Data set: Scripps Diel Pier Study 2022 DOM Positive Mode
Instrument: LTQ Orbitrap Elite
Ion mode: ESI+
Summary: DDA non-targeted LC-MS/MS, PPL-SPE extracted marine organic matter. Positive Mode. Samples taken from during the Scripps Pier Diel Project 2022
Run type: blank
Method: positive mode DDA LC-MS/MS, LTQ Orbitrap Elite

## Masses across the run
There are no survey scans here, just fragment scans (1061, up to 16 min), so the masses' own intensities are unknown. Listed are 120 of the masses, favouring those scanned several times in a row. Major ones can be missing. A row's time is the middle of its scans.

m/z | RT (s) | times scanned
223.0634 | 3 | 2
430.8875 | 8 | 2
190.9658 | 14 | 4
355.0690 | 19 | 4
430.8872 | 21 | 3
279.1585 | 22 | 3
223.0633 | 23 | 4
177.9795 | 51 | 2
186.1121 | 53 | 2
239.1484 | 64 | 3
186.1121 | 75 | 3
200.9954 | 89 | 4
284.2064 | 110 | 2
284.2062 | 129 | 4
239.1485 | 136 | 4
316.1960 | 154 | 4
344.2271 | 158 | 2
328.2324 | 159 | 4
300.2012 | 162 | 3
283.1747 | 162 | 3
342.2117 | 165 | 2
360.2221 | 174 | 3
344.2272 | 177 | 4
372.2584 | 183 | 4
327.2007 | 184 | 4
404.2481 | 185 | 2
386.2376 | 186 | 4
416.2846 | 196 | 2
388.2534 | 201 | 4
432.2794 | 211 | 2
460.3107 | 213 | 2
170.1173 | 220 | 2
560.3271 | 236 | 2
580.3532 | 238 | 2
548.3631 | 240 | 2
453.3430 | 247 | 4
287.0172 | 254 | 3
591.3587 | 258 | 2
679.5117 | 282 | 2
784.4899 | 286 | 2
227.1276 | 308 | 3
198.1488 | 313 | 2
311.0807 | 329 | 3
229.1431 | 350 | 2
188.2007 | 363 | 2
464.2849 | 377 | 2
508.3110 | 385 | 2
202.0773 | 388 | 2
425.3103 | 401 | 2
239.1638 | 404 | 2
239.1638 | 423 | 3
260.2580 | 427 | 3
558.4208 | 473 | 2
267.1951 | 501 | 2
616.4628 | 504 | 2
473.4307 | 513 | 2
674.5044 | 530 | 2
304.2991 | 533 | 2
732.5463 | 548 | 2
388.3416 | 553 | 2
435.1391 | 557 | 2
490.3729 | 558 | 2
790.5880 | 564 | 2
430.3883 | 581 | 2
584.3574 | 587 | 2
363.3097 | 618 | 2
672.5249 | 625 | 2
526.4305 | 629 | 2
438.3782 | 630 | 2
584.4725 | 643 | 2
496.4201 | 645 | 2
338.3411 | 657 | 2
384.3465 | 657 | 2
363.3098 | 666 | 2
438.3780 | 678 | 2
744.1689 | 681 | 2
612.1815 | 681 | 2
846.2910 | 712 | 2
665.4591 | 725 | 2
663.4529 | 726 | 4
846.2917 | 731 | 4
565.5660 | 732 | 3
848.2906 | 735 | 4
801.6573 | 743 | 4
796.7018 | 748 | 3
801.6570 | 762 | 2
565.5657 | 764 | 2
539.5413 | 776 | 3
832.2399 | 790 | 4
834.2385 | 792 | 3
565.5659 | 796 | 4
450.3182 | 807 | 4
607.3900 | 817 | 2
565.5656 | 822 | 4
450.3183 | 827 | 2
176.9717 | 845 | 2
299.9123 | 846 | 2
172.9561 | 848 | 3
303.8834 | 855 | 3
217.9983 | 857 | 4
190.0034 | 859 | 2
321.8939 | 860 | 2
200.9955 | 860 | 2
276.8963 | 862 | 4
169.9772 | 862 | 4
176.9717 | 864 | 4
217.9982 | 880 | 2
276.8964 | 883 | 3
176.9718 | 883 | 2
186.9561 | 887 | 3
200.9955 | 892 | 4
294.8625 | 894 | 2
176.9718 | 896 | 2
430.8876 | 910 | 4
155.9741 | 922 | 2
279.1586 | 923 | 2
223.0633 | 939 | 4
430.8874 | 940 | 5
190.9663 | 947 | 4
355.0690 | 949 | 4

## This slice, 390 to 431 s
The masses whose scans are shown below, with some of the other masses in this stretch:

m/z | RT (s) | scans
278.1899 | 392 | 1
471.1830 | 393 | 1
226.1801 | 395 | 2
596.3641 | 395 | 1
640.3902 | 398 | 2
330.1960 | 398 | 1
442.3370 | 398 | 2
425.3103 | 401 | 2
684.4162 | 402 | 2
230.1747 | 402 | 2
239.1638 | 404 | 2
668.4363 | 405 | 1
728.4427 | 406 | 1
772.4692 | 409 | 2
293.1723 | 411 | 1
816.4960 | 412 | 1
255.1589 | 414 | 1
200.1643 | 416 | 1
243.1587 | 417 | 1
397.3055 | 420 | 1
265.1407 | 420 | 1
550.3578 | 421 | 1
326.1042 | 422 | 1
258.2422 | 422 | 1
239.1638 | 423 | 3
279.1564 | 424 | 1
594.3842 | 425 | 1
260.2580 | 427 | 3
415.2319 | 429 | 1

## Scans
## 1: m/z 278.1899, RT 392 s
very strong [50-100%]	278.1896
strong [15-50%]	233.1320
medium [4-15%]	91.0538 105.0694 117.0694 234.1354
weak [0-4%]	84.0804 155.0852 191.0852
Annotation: Ion formula C20H24N+; adduct and structure open. (p = 1.00). Likely class: Dibenzocycloheptenes.
Fragment ions: 84.0804 C5H10N+ (C15H14 lost) | 91.0538 C7H7+ (C13H17N lost) | 105.0694 C8H9+ (C12H15N lost) | 117.0694 C9H9+ (C11H15N lost) | 155.0852 C12H11+ (C8H13N lost) | 191.0852 C15H11+ (C5H13N lost) | 233.1320 C18H17+ (C2H7N lost) | 278.1896 C20H24N+ (precursor)

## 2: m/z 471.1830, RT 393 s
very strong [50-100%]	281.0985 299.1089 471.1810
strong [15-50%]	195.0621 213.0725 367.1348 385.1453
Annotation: [M+Na]+ of C20H32O11, probably CC(O)CC(=O)OC(C)CC(=O)OC(C)CC(=O)OC(C)CC(=O)OC(C)CC(=O)O. (p = 0.78). Likely class: Carboxylic acids and derivatives.
Fragment ions: 195.0621 C8H12NaO4+ | 213.0725 C8H14NaO5+ | 281.0985 C12H18NaO6+ (C8H14O5 lost) | 299.1089 C12H20NaO7+ (C8H12O4 lost) | 367.1348 C16H24NaO8+ (C4H8O3 lost) | 385.1453 C16H26NaO9+ (C4H6O2 lost) | 471.1810 C20H32NaO11+ (precursor)
Candidates for C20H32O11 [M+Na]+, with the chance of each: CC(O)CC(=O)OC(C)CC(=O)OC(C)CC(=O)OC(C)CC(=O)OC(C)CC(=O)O: 0.78 | none of these: 0.22

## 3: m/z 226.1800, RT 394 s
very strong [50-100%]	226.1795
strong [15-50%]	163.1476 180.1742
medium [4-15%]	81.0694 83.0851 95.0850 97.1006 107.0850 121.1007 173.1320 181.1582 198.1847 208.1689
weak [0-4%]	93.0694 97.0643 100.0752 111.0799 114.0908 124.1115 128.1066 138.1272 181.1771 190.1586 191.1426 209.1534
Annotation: Ion formula C13H24NO2+; adduct and structure open. (p = 1.00).
Fragment ions: 81.0694 C6H9+ (C7H15NO2 lost) | 83.0851 C6H11+ (C7H13NO2 lost) | 93.0694 C7H9+ (C6H15NO2 lost) | 95.0850 C7H11+ (C6H13NO2 lost) | 97.0643 C6H9O+ (C7H15NO lost) | 97.1006 C7H13+ (C6H11NO2 lost) | 100.0752 C5H10NO+ (C8H14O lost) | 107.0850 C8H11+ (C5H13NO2 lost) | 111.0799 C7H11O+ (C6H13NO lost) | 114.0908 C6H12NO+ (C7H12O lost) | 121.1007 C9H13+ (C4H11NO2 lost) | 124.1115 C8H14N+ (C5H10O2 lost) | 128.1066 C7H14NO+ (C6H10O lost) | 138.1272 C9H16N+ (C4H8O2 lost) | 163.1476 C12H19+ (CH5NO2 lost) | 173.1320 C13H17+ (2 H2O + NH3 lost) | 180.1742 C12H22N+ (CH2O2 lost) | 181.1582 C12H21O+ (CH3NO lost) | 190.1586 C13H20N+ (2 H2O lost) | 191.1426 C13H19O+ (H2O + NH3 lost) | 198.1847 C12H24NO+ (CO lost) | 208.1689 C13H22NO+ (H2O lost) | 209.1534 C13H21O2+ (NH3 lost) | 226.1795 C13H24NO2+ (precursor)

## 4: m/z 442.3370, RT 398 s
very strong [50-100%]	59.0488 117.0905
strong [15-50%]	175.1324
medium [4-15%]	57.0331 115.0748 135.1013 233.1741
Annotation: [M+NH4]+ of C21H44O8, probably PPG (7), CC(O)COC(C)COC(C)COC(C)COC(C)COC(C)COC(C)CO. (p = 0.86). Likely class: Organooxygen compounds.
Fragment ions: 57.0331 C3H5O+ | 59.0488 C3H7O+ | 115.0748 C6H11O2+ | 117.0905 C6H13O2+ | 135.1013 C6H15O3+ | 175.1324 C9H19O3+ | 233.1741 C12H25O4+
Candidates for C21H44O8 [M+NH4]+, with the chance of each: PPG (7), CC(O)COC(C)COC(C)COC(C)COC(C)COC(C)COC(C)CO: 0.86 | CC(O)COCC(C)OCC(C)OCC(C)OCC(C)OCC(C)OCC(C)O: 0.03 | none of these: 0.11

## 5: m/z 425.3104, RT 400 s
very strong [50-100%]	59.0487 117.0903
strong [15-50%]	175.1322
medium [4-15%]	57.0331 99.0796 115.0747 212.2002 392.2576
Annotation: Comes out with scan 4, and the two masses fit one molecule, C21H44O8, as [M+NH4]+ there and [M+H]+ here. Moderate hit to PPG (7), CC(O)COC(C)COC(C)COC(C)COC(C)COC(C)COC(C)CO; C21H44O8 as [M+H]+. The formula is firmer than the structure.
Fragment ions: 57.0331 C3H5O+ | 59.0487 C3H7O+ | 99.0796 C6H11O+ | 115.0747 C6H11O2+ | 117.0903 C6H13O2+ | 175.1322 C9H19O3+

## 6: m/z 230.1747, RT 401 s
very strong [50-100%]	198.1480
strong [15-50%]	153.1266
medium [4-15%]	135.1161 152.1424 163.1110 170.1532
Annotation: Ion C12H24NO3+, likely [M+H]+ of C12H23NO3; structure open. (p = 0.98). Likely class: Fatty Acyls.
Fragment ions: 135.1161 C10H15+ | 152.1424 C10H18N+ (C2H6O3 lost) | 153.1266 C10H17O+ (C2H7NO2 lost) | 163.1110 C11H15O+ | 170.1532 C10H20NO+ (C2H4O2 lost) | 198.1480 C11H20NO2+ (CH4O lost)

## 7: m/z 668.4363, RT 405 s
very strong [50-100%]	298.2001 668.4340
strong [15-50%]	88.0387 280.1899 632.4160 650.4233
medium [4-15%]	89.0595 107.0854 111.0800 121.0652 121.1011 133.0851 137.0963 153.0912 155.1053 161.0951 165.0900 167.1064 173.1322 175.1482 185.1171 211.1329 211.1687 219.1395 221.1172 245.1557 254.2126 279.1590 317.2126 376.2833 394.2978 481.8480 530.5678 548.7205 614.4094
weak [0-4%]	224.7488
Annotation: Ion formula C36H62NO10+; adduct and structure open. (p = 0.93).
Fragment ions: 88.0387 C3H6NO2+ | 107.0854 C8H11+ | 111.0800 C7H11O+ | 121.1011 C9H13+ | 137.0963 C9H13O+ | 155.1053 C9H15O2+ | 161.0951 C11H13O+ | 165.0900 C10H13O2+ | 167.1064 C10H15O2+ | 173.1322 C13H17+ | 185.1171 C10H17O3+ | 211.1687 C13H23O2+ | 280.1899 C16H26NO3+ | 298.2001 C16H28NO4+ | 376.2833 C23H38NO3+ | 650.4233 C36H60NO9+ (H2O lost) | 668.4340 C36H62NO10+ (precursor)

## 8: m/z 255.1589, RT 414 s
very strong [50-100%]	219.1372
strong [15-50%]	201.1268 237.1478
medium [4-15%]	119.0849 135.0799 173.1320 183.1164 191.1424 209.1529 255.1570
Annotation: Ion C14H23O4+, likely [M+H]+ of C14H22O4; structure open. (p = 0.76).
Fragment ions: 119.0849 C9H11+ (C5H12O4 lost) | 135.0799 C9H11O+ (C5H12O3 lost) | 173.1320 C13H17+ | 183.1164 C14H15+ | 191.1424 C13H19O+ (CH2O2 + H2O lost) | 201.1268 C14H17O+ (3 H2O lost) | 209.1529 C13H21O2+ (CH2O2 lost) | 219.1372 C14H19O2+ (2 H2O lost) | 237.1478 C14H21O3+ (H2O lost) | 255.1570 C14H23O4+ (precursor)

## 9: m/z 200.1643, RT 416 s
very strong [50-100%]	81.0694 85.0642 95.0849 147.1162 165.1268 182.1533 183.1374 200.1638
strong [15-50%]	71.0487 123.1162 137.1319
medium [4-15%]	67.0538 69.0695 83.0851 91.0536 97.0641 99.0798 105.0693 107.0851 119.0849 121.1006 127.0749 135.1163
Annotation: Level 3: related to the [M+H]+ ion of a known compound, CCCC(C)CC(CN)CC(=O)O, with +C (+12.0000 Da). 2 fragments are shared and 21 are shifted. So [M+H]+ of C11H21NO2. The formula is firmer than the structure.
Fragment ions: 67.0538 C5H7+ (C6H15NO2 lost) | 69.0695 C5H9+ (C6H13NO2 lost) | 71.0487 C4H7O+ (C7H15NO lost) | 81.0694 C6H9+ (C5H13NO2 lost) | 83.0851 C6H11+ (C5H11NO2 lost) | 85.0642 C5H9O+ (C6H13NO lost) | 91.0536 C7H7+ | 95.0849 C7H11+ (C4H11NO2 lost) | 97.0641 C6H9O+ (C5H13NO lost) | 99.0798 C6H11O+ (C5H11NO lost) | 105.0693 C8H9+ | 107.0851 C8H11+ | 119.0849 C9H11+ | 121.1006 C9H13+ | 123.1162 C9H15+ (C2H7NO2 lost) | 127.0749 C7H11O2+ (C4H11N lost) | 135.1163 C10H15+ | 137.1319 C10H17+ (CH5NO2 lost) | 147.1162 C11H15+ (2 H2O + NH3 lost) | 165.1268 C11H17O+ (H2O + NH3 lost) | 182.1533 C11H20NO+ (H2O lost) | 183.1374 C11H19O2+ (NH3 lost) | 200.1638 C11H22NO2+ (precursor)

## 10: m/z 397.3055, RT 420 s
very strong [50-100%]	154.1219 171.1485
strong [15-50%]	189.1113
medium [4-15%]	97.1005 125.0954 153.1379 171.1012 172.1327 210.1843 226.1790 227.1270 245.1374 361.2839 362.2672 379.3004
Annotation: Ion C22H41N2O4+, likely [M+H]+ of C22H40N2O4; structure open. (p = 0.83).
Fragment ions: 97.1005 C7H13+ | 125.0954 C8H13O+ | 153.1379 C9H17N2+ | 154.1219 C9H16NO+ | 171.1012 C9H15O3+ | 171.1485 C9H19N2O+ | 172.1327 C9H18NO2+ | 189.1113 C9H17O4+ | 210.1843 C13H24NO+ (C9H17NO3 lost) | 226.1790 C13H24NO2+ (C9H17NO2 lost) | 227.1270 C12H19O4+ (C10H22N2 lost) | 361.2839 C22H37N2O2+ (2 H2O lost) | 362.2672 C22H36NO3+ (H2O + NH3 lost)
Candidates for C22H40N2O4 [M+H]+, with the chance of each: NC(=O)CC1(CNC(=O)CCCCCCCCCCCC(=O)O)CCCCC1 (in silico): 0.11 | none of these: 0.89

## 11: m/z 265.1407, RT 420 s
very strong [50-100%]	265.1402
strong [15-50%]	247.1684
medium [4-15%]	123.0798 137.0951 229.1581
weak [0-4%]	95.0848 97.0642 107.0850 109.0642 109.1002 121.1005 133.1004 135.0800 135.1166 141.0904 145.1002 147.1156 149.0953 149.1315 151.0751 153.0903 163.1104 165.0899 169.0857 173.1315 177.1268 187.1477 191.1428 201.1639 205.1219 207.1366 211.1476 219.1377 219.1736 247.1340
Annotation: Fragments with one fitting formula: 173.1315 C13H17+, 163.1104 C11H15O+, 153.0903 C9H13O2+, 149.0953 C10H13O+, 147.1156 C11H15+, 145.1002 C11H13+, 141.0904 C8H13O2+, 137.0951 C9H13O+, 133.1004 C10H13+, 123.0798 C8H11O+, 121.1005 C9H13+, 109.1002 C8H13+, 109.0642 C7H9O+, 97.0642 C6H9O+, 95.0848 C7H11+. No formula scored well. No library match.

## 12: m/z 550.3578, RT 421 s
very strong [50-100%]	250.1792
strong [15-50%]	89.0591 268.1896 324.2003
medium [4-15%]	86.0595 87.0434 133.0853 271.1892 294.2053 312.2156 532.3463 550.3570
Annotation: Ion C27H52NO10+; neutral C27H51NO10, RDBE 3; structure open.
Fragment ions: 86.0595 C4H8NO+ | 87.0434 C4H7O2+ | 89.0591 C4H9O2+ | 133.0853 C6H13O3+ | 250.1792 C15H24NO2+ | 268.1896 C15H26NO3+ | 271.1892 C15H27O4+ | 294.2053 C17H28NO3+ | 312.2156 C17H30NO4+ | 324.2003 C14H30NO7+ | 532.3463 C27H50NO9+ (H2O lost) | 550.3570 C27H52NO10+ (precursor)

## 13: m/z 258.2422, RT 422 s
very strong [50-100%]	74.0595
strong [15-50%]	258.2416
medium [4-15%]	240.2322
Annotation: Ion C15H32NO2+, likely [M+H]+ of C15H31NO2; structure open. (p = 0.79).
Fragment ions: 74.0595 C3H8NO+ (C12H24O lost) | 258.2416 C15H32NO2+ (precursor)

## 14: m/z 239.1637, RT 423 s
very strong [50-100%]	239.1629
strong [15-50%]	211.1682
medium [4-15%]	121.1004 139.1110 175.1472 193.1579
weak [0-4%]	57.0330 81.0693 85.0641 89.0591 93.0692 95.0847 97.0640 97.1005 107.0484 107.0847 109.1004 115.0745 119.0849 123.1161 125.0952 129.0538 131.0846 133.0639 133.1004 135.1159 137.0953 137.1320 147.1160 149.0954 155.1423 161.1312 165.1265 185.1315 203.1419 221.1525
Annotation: Ion formula C14H23O3+; adduct and structure open. (p = 1.00).
Fragment ions: 57.0330 C3H5O+ (C11H18O2 lost) | 81.0693 C6H9+ (C8H14O3 lost) | 85.0641 C5H9O+ (C9H14O2 lost) | 93.0692 C7H9+ (C7H14O3 lost) | 95.0847 C7H11+ (C7H12O3 lost) | 97.0640 C6H9O+ (C8H14O2 lost) | 97.1005 C7H13+ (C7H10O3 lost) | 107.0484 C7H7O+ (C7H16O2 lost) | 107.0847 C8H11+ (C6H12O3 lost) | 109.1004 C8H13+ (C6H10O3 lost) | 115.0745 C6H11O2+ (C8H12O lost) | 119.0849 C9H11+ (C5H12O3 lost) | 121.1004 C9H13+ (C5H10O3 lost) | 123.1161 C9H15+ (C5H8O3 lost) | 125.0952 C8H13O+ (C6H10O2 lost) | 129.0538 C6H9O3+ (C8H14 lost) | 131.0846 C10H11+ | 133.1004 C10H13+ (C4H10O3 lost) | 135.1159 C10H15+ (C4H8O3 lost) | 137.0953 C9H13O+ (C5H10O2 lost) | 137.1320 C10H17+ (C4H6O3 lost) | 139.1110 C9H15O+ (C5H8O2 lost) | 147.1160 C11H15+ (C3H8O3 lost) | 149.0954 C10H13O+ (C4H10O2 lost) | 155.1423 C10H19O+ (C4H4O2 lost) | 161.1312 C12H17+ (C2H6O3 lost) | 165.1265 C11H17O+ (C3H6O2 lost) | 175.1472 C13H19+ (CH2O2 + H2O lost) | 185.1315 C14H17+ (3 H2O lost) | 193.1579 C13H21O+ (CH2O2 lost) | 203.1419 C14H19O+ (2 H2O lost) | 211.1682 C13H23O2+ (CO lost) | 221.1525 C14H21O2+ (H2O lost) | 239.1629 C14H23O3+ (precursor)

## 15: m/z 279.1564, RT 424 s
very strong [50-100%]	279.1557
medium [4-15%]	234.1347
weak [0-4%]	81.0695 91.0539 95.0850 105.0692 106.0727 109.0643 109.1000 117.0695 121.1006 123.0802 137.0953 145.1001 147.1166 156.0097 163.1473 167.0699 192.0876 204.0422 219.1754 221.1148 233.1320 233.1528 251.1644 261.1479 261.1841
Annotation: Tentative composition C14H24NaO4+. This spectrum alone may not be enough to confirm it.

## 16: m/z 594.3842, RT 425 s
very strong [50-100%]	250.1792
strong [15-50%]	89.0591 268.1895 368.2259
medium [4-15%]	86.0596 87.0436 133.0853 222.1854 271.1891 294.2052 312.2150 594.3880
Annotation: Ranked ion formulas (unconfirmed): C29H56NO11+ 0.86. The first would be C29H55NO11 as [M+H]+. Under C29H56NO11+: assigned product ions: 368.2259 C16H34NO8+, 312.2150 C17H30NO4+, 294.2052 C17H28NO3+, 271.1891 C15H27O4+, 268.1895 C15H26NO3+, 250.1792 C15H24NO2+, 133.0853 C6H13O3+, 89.0591 C4H9O2+, 87.0436 C4H7O2+, 86.0596 C4H8NO+. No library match.

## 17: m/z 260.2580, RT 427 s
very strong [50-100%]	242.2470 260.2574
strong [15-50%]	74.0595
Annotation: Ion C15H34NO2+, likely [M+H]+ of C15H33NO2; structure open. (p = 0.90).
Fragment ions: 74.0595 C3H8NO+ (C12H26O lost) | 242.2470 C15H32NO+ (H2O lost) | 260.2574 C15H34NO2+ (precursor)

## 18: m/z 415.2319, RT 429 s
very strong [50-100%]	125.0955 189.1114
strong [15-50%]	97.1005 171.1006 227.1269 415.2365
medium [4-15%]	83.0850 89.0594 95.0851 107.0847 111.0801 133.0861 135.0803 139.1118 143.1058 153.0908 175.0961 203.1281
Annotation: Ion formula C21H35O8+; adduct and structure open. (p = 0.96).
Fragment ions: 83.0850 C6H11+ | 89.0594 C4H9O2+ | 95.0851 C7H11+ | 97.1005 C7H13+ | 107.0847 C8H11+ | 111.0801 C7H11O+ | 125.0955 C8H13O+ | 133.0861 C6H13O3+ | 135.0803 C9H11O+ | 139.1118 C9H15O+ | 143.1058 C8H15O2+ | 153.0908 C9H13O2+ | 171.1006 C9H15O3+ | 175.0961 C8H15O4+ | 189.1114 C9H17O4+ | 227.1269 C12H19O4+ (C9H16O4 lost)

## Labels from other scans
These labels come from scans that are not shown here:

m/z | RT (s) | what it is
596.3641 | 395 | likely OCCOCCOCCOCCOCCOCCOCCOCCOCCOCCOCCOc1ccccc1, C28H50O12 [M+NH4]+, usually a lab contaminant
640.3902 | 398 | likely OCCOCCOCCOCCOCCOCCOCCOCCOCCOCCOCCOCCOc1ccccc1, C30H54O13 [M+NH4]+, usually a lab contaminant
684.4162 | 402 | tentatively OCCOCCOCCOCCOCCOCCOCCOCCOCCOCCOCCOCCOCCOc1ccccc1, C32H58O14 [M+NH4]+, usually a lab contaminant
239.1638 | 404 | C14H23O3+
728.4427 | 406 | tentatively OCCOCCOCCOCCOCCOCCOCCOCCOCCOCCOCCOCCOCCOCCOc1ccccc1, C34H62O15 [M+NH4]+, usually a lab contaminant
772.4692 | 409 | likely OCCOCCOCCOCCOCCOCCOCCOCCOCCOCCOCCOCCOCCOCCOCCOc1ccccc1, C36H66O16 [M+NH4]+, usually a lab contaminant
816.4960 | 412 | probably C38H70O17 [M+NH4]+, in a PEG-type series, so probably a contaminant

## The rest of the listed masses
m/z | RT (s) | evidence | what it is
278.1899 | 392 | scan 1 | C20H24N+
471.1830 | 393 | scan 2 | likely CC(O)CC(=O)OC(C)CC(=O)OC(C)CC(=O)OC(C)CC(=O)OC(C)CC(=O)O, C20H32O11 [M+Na]+
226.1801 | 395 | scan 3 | C13H24NO2+
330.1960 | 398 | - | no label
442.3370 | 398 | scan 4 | likely PPG (7), C21H44O8 [M+NH4]+, usually a lab contaminant
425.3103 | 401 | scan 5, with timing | probably [M+H]+ of the molecule that gives 442.3370 (likely PPG (7)), usually a lab contaminant
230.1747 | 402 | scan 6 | probably C12H23NO3 [M+H]+
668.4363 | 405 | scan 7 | C36H62NO10+
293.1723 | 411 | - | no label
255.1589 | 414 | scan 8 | probably C14H22O4 [M+H]+
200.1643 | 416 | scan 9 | probably C11H21NO2 [M+H]+
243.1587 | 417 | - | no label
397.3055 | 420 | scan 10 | probably C22H40N2O4 [M+H]+
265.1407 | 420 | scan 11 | no label
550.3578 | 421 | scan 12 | C27H52NO10+
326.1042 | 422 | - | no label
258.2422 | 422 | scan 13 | probably C15H31NO2 [M+H]+
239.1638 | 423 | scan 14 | C14H23O3+
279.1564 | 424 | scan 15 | tentatively C14H24NaO4+
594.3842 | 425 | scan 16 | no label
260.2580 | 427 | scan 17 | probably C15H33NO2 [M+H]+
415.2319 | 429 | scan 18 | C21H35O8+

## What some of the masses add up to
- At 398 s, 2 masses probably come from one molecule, likely PPG (7) (C21H44O8), usually a lab contaminant: 442.3370 [M+NH4]+ and 425.3103 [M+H]+.